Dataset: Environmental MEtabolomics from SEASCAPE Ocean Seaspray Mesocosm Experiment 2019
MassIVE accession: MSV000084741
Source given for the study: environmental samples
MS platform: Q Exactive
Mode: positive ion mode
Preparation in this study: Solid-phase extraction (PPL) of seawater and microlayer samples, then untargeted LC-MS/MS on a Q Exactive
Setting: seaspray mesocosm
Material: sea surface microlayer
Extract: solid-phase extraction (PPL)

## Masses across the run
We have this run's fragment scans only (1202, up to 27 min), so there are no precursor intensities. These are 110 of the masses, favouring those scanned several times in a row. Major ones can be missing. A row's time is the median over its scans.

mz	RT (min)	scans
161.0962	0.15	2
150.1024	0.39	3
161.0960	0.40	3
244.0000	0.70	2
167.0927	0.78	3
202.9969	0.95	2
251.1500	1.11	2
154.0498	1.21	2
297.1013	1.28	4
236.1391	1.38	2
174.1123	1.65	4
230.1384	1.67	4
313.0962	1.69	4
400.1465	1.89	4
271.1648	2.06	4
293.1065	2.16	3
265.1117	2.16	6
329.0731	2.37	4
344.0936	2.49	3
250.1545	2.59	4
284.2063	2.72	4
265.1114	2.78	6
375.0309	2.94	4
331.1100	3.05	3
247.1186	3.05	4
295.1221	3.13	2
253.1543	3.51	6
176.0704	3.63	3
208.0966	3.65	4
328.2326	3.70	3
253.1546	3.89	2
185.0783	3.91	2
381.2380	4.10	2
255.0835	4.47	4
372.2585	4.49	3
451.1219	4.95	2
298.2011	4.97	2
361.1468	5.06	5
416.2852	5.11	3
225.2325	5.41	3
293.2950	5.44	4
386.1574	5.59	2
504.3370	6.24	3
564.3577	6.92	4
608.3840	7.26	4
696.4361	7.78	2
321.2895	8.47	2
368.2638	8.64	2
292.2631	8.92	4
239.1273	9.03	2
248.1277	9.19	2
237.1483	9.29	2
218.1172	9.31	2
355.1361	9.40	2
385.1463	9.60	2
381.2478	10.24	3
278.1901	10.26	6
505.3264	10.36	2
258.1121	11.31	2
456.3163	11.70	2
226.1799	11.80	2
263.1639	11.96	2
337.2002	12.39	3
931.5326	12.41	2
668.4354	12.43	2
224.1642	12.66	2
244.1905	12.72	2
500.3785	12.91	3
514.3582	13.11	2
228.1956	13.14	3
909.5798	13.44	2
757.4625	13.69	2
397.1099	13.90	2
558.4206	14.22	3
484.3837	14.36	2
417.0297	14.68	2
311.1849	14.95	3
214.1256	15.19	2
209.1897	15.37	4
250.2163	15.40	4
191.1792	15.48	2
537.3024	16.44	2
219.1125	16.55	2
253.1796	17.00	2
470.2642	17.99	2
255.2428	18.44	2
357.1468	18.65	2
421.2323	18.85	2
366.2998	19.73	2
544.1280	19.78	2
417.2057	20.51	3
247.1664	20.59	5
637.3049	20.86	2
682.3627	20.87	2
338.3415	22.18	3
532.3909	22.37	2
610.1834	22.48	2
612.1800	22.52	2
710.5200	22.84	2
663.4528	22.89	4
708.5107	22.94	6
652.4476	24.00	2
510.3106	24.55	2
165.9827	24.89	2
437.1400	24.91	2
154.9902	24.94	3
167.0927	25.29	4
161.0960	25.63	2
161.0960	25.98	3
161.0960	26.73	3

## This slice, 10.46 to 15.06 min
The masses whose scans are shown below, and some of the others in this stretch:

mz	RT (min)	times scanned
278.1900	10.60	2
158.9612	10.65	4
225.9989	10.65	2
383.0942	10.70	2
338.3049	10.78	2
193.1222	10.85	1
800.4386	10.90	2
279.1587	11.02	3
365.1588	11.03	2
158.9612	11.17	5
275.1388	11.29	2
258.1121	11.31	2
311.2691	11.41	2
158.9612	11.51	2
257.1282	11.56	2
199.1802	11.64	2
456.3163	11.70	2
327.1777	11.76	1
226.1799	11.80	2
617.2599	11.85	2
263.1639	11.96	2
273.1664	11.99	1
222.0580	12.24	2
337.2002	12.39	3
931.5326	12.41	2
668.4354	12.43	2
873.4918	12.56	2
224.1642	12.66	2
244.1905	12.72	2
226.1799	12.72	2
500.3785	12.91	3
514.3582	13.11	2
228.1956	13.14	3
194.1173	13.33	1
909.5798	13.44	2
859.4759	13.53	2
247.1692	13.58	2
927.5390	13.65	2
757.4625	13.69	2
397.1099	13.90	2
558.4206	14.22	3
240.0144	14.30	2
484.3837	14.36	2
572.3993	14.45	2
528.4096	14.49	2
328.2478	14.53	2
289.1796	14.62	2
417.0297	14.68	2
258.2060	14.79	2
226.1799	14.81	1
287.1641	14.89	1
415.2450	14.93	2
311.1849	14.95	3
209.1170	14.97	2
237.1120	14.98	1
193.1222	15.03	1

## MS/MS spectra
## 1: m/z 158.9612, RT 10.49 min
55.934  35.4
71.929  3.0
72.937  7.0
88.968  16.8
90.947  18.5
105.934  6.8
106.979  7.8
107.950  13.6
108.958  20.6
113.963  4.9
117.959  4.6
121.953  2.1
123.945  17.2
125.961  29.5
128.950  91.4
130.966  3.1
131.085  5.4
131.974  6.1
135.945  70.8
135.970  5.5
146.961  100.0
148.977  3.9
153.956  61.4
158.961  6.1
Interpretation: Likely inorganic or metal-containing ion. Confidence 0.80.

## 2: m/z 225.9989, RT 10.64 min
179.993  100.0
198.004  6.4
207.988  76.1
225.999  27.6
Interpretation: [M+H]+ of C9H7NO2S2, probably 2-(1,3-benzothiazol-2-ylsulfanyl)acetic acid, O=C(O)CSc1nc2ccccc2s1. Confidence 0.79. Class: Benzothiazoles.
Peaks:
  225.999 precursor
  207.988 C9H6NOS2+ (H2O lost)
  198.004 C8H8NOS2+ (CO lost)
  179.993 C8H6NS2+ (CH2O2 lost)
Ranked candidates for C9H7NO2S2 [M+H]+:
  79% 2-(1,3-benzothiazol-2-ylsulfanyl)acetic acid, O=C(O)CSc1nc2ccccc2s1
  21% none of these

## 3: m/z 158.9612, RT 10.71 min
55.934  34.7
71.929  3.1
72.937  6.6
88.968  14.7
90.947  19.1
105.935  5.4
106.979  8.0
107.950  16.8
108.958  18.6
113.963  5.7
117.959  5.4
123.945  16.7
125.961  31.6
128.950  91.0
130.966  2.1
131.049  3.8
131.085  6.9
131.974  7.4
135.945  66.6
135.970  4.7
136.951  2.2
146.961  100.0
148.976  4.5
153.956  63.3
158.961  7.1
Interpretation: Likely inorganic or metal-containing ion. Confidence 0.80.

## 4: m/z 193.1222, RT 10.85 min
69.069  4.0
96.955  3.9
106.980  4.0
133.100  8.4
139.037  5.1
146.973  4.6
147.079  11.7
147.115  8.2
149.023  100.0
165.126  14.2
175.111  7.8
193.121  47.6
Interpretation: Composition C12H17O2+; not identified further.

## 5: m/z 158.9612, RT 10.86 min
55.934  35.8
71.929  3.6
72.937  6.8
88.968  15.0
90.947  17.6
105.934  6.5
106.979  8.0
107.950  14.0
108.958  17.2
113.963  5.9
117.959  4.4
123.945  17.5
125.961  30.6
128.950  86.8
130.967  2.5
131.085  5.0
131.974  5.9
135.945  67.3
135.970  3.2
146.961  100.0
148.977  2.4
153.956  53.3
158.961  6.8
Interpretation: Likely inorganic or metal-containing ion. Confidence 0.80.

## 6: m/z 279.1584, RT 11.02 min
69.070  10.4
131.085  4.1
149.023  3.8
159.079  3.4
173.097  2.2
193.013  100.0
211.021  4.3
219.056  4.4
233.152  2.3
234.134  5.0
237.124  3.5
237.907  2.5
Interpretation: Tentative composition C16H23O4+. Some main peaks are unassigned, so the spectrum may be mixed.

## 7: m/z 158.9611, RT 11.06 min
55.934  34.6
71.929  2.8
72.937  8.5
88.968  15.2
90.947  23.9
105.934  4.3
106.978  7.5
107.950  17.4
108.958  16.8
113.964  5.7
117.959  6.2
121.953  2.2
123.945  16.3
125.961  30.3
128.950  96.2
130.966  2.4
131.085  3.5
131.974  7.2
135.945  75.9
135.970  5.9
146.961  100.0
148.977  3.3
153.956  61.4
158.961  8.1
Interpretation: Likely inorganic or metal-containing ion. Confidence 0.80.

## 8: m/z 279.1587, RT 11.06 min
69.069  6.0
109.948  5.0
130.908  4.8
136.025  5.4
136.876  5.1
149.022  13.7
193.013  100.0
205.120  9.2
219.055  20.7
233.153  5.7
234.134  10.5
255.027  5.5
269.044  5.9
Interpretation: Tentative composition C16H23O4+.

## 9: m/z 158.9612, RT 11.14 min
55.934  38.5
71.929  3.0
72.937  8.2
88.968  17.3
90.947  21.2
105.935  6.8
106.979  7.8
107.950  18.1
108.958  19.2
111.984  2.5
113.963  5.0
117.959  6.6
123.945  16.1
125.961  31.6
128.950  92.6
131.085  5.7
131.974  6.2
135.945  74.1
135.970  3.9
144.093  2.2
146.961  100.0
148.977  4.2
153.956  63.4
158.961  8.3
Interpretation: Likely inorganic or metal-containing ion. Confidence 0.80.

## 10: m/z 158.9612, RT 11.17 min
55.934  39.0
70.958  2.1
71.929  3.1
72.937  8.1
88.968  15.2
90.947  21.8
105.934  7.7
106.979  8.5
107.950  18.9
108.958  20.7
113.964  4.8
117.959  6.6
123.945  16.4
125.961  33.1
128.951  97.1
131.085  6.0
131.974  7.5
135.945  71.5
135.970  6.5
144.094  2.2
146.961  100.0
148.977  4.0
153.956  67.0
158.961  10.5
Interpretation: Likely inorganic or metal-containing ion. Confidence 0.80.

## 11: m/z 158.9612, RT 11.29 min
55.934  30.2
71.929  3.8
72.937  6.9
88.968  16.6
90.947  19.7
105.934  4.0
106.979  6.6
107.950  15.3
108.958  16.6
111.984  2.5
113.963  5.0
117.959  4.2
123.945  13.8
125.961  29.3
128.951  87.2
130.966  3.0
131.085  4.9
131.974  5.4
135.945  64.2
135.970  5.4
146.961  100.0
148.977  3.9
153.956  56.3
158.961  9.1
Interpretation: Likely inorganic or metal-containing ion. Confidence 0.80.

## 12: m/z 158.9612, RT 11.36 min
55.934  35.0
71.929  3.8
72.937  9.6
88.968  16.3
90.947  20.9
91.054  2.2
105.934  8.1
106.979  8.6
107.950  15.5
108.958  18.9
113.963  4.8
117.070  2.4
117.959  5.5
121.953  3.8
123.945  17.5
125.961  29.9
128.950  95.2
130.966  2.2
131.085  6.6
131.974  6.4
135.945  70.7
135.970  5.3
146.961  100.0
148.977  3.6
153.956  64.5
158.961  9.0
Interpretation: Likely inorganic or metal-containing ion. Confidence 0.80.

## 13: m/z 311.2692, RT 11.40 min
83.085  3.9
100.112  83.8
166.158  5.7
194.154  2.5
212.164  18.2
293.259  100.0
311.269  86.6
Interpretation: Tentatively 1,8-diazacycloicosane-9,20-dione, O=C1CCCCCCCCCCC(=O)NCCCCCCN1 (C18H34N2O2, [M+H]+). Confidence 0.52.
Peaks:
  311.269 precursor
  293.259 C18H33N2O+ (H2O lost)
  212.164 C12H22NO2+ (C6H13N lost)
  166.158 C11H20N+ (C7H15NO2 lost)
  100.112 C6H14N+
Ranked candidates for C18H34N2O2 [M+H]+:
  52% 1,8-diazacycloicosane-9,20-dione, O=C1CCCCCCCCCCC(=O)NCCCCCCN1
  48% none of these

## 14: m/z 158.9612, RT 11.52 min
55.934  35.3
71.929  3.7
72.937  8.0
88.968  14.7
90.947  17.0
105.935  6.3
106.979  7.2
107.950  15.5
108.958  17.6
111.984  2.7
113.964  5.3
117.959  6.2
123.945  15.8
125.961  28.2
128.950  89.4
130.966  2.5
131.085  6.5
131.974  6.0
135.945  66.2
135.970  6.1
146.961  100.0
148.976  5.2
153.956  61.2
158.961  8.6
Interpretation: Likely inorganic or metal-containing ion. Confidence 0.80.

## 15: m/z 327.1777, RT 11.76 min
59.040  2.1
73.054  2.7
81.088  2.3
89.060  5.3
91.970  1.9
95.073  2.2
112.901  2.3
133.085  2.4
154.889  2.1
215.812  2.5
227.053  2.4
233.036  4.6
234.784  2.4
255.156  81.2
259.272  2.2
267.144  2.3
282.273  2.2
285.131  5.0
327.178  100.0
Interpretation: Tentative composition C15H28NaO6+. Confidence 0.51.
Peaks:
  327.178 precursor
  285.131 C12H22NaO6+ (C3H6 lost)
  255.156 C12H24NaO4+ (C3H4O2 lost)
  89.060 C4H9O2+

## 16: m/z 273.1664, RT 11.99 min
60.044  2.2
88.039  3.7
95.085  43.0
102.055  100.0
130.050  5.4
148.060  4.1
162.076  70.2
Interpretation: Low-mass fragments fit 95.085 C7H11+.

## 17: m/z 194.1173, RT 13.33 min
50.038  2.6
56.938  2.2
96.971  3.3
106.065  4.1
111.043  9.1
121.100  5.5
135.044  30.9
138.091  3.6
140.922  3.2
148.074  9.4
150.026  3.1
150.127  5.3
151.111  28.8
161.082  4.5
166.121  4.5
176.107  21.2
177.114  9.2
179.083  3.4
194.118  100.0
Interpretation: Ion C11H16NO2+, likely [M+H]+ of C11H15NO2; structure open. Confidence 0.72.
Peaks:
  194.118 precursor
  176.107 C11H14NO+ (H2O lost)
  161.082 C10H11NO+•
  151.111 C10H15O+ (HNCO lost)
  150.127 C10H16N+ (CO2 lost)
  148.074 C9H10NO+ (C2H6O lost)
  138.091 C8H12NO+ (C3H4O lost)
  135.044 C8H7O2+ (C3H9N lost)
  111.043 C6H7O2+ (C5H9N lost)
  106.065 C7H8N+ (C4H8O2 lost)

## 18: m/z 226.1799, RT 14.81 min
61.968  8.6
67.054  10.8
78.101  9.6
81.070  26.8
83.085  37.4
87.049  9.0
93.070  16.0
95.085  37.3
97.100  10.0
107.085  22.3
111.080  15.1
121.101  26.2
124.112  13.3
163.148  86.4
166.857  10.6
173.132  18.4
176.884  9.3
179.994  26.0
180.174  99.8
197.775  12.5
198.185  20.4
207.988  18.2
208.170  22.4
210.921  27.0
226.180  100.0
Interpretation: Composition C13H24NO2+; not identified further. Confidence 1.00.
Peaks:
  226.180 precursor
  208.170 C13H22NO+ (H2O lost)
  198.185 C12H24NO+ (CO lost)
  180.174 C12H22N+ (CH2O2 lost)
  173.132 C13H17+ (2 H2O + NH3 lost)
  163.148 C12H19+ (CH5NO2 lost)
  124.112 C8H14N+ (C5H10O2 lost)
  121.101 C9H13+ (C4H11NO2 lost)
  111.080 C7H11O+ (C6H13NO lost)
  107.085 C8H11+ (C5H13NO2 lost)
  97.100 C7H13+ (C6H11NO2 lost)
  95.085 C7H11+ (C6H13NO2 lost)
  93.070 C7H9+ (C6H15NO2 lost)
  83.085 C6H11+ (C7H13NO2 lost)
  81.070 C6H9+ (C7H15NO2 lost)
  67.054 C5H7+ (C8H17NO2 lost)

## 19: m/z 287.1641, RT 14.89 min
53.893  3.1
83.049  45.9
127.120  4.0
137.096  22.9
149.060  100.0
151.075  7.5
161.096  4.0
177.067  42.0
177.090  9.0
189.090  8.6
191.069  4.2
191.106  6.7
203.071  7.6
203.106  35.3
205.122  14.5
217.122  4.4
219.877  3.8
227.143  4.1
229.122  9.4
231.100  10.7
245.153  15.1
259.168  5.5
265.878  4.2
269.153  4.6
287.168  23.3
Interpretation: Composition C18H23O3+; not identified further. Confidence 1.00.
Peaks:
  269.153 C18H21O2+ (H2O lost)
  259.168 C17H23O2+ (CO lost)
  245.153 C16H21O2+ (C2H2O lost)
  231.100 C14H15O3+ (C4H8 lost)
  229.122 C15H17O2+ (C3H6O lost)
  227.143 C16H19O+ (C2H4O2 lost)
  217.122 C14H17O2+ (C4H6O lost)
  205.122 C13H17O2+ (C5H6O lost)
  203.106 C13H15O2+ (C5H8O lost)
  191.106 C12H15O2+ (C6H8O lost)
  191.069 C11H11O3+ (C7H12 lost)
  189.090 C12H13O2+ (C6H10O lost)
  177.090 C11H13O2+ (C7H10O lost)
  161.096 C11H13O+ (C7H10O2 lost)
  151.075 C9H11O2+ (C9H12O lost)
  149.060 C9H9O2+ (C9H14O lost)
  137.096 C9H13O+ (C9H10O2 lost)
  83.049 C5H7O+

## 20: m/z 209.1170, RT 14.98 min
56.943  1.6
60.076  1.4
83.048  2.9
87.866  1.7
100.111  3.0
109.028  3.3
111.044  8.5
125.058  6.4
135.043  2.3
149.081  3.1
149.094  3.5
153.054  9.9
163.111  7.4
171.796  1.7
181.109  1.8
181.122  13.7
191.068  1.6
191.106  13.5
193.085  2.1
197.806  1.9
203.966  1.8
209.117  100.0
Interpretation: Composition C12H17O3+; not identified further. Confidence 0.99.
Peaks:
  209.117 precursor
  193.085 C11H13O3+ (CH4 lost)
  191.106 C12H15O2+ (H2O lost)
  181.122 C11H17O2+ (CO lost)
  163.111 C11H15O+ (CH2O2 lost)
  153.054 C8H9O3+ (C4H8 lost)
  135.043 C8H7O2+ (C4H10O lost)
  125.058 C7H9O2+ (C5H8O lost)
  111.044 C6H7O2+ (C6H10O lost)
  109.028 C6H5O2+ (C6H12O lost)
  83.048 C5H7O+ (C7H10O2 lost)

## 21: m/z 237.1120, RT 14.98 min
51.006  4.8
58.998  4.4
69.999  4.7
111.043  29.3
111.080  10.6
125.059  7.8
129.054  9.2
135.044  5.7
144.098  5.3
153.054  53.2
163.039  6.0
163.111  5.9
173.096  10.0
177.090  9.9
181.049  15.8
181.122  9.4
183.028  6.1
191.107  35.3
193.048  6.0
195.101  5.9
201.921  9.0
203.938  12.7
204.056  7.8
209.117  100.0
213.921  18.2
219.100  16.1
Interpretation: Composition C13H17O4+; not identified further. Confidence 1.00.
Peaks:
  219.100 C13H15O3+ (H2O lost)
  209.117 C12H17O3+ (CO lost)
  195.101 C11H15O3+ (C2H2O lost)
  191.107 C12H15O2+ (CH2O2 lost)
  181.122 C11H17O2+ (C2O2 lost)
  181.049 C9H9O4+ (C4H8 lost)
  177.090 C11H13O2+ (C2H4O2 lost)
  173.096 C12H13O+ (CH2O2 + H2O lost)
  163.111 C11H15O+ (C2H2O3 lost)
  163.039 C9H7O3+ (C4H10O lost)
  153.054 C8H9O3+ (C5H8O lost)
  135.044 C8H7O2+ (C5H10O2 lost)
  129.054 C6H9O3+ (C7H8O lost)
  125.059 C7H9O2+ (C6H8O2 lost)
  111.080 C7H11O+ (C6H6O3 lost)
  111.043 C6H7O2+ (C7H10O2 lost)

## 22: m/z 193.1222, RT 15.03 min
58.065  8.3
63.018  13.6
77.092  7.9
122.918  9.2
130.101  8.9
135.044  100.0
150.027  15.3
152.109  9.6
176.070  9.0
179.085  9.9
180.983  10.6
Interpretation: Ion C12H17O2+, likely [M+H]+ of C12H16O2; structure open. Confidence 0.94.
Peaks:
  135.044 C8H7O2+ (C4H10 lost)
Ranked candidates for C12H16O2 [M+H]+:
  35% Benzyl isovalerate, CC(C)CC(=O)OCc1ccccc1
  4% 1-Ethoxy-2-methoxy-4-(1-propenyl)benzene, CC=Cc1ccc(OCC)c(OC)c1
  61% none of these

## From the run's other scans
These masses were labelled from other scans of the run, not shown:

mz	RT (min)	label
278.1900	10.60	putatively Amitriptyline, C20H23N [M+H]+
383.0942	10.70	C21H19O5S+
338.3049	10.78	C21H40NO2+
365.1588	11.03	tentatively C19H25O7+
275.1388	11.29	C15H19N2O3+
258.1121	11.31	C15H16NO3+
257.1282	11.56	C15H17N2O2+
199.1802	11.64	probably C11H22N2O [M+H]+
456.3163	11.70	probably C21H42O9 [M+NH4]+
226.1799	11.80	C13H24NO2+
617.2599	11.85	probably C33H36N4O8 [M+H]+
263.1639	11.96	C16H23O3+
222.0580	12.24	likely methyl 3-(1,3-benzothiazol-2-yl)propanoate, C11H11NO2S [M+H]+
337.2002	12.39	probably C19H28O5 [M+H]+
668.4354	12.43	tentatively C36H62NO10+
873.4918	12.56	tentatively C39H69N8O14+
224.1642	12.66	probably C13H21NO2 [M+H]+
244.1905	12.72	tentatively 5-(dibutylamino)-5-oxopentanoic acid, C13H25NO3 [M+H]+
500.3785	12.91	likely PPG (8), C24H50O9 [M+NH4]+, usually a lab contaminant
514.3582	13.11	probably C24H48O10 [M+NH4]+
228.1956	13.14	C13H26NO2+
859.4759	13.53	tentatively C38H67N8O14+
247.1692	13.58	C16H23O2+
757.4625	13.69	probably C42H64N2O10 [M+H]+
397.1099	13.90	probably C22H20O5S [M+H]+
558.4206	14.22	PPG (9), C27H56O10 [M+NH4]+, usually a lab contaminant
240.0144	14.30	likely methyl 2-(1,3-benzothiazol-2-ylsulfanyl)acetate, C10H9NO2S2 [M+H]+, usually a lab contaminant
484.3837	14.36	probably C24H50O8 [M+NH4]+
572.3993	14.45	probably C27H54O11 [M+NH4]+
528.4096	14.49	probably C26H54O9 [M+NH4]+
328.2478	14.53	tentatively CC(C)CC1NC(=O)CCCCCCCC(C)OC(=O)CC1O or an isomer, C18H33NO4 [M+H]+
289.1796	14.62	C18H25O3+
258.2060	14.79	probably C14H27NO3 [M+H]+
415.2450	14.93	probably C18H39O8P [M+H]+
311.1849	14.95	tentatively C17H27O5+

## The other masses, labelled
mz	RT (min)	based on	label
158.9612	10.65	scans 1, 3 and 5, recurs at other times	probably an inorganic or metal-containing ion (perhaps background, or a peak's tail)
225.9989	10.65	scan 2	likely 2-(1,3-benzothiazol-2-ylsulfanyl)acetic acid, C9H7NO2S2 [M+H]+, usually a lab contaminant
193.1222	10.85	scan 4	probably C12H17O2+
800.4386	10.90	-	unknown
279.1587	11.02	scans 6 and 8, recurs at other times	tentatively C16H23O4+ (the spectrum may be mixed) (perhaps background, or a peak's tail)
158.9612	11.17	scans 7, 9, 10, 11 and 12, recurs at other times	probably an inorganic or metal-containing ion (perhaps background, or a peak's tail)
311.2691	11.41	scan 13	tentatively 1,8-diazacycloicosane-9,20-dione, C18H34N2O2 [M+H]+, usually a lab contaminant
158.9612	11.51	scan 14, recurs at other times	probably an inorganic or metal-containing ion (perhaps background, or a peak's tail)
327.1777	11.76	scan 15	tentatively C15H28NaO6+
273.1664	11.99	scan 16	unknown
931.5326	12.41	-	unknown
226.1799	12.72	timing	probably [M+H-H2O]+ of the molecule that gives 244.1905 (tentatively 5-(dibutylamino)-5-oxopentanoic acid)
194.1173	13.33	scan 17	probably C11H15NO2 [M+H]+
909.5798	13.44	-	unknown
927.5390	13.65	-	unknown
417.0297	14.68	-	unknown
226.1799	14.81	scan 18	C13H24NO2+
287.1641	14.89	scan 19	C18H23O3+
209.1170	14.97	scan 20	C12H17O3+
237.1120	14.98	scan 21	C13H17O4+
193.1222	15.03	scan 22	probably C12H16O2 [M+H]+

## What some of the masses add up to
- At 12.72 min, 2 masses probably come from one molecule, tentatively 5-(dibutylamino)-5-oxopentanoic acid (C13H25NO3): 244.1905 [M+H]+ and 226.1799 [M+H-H2O]+.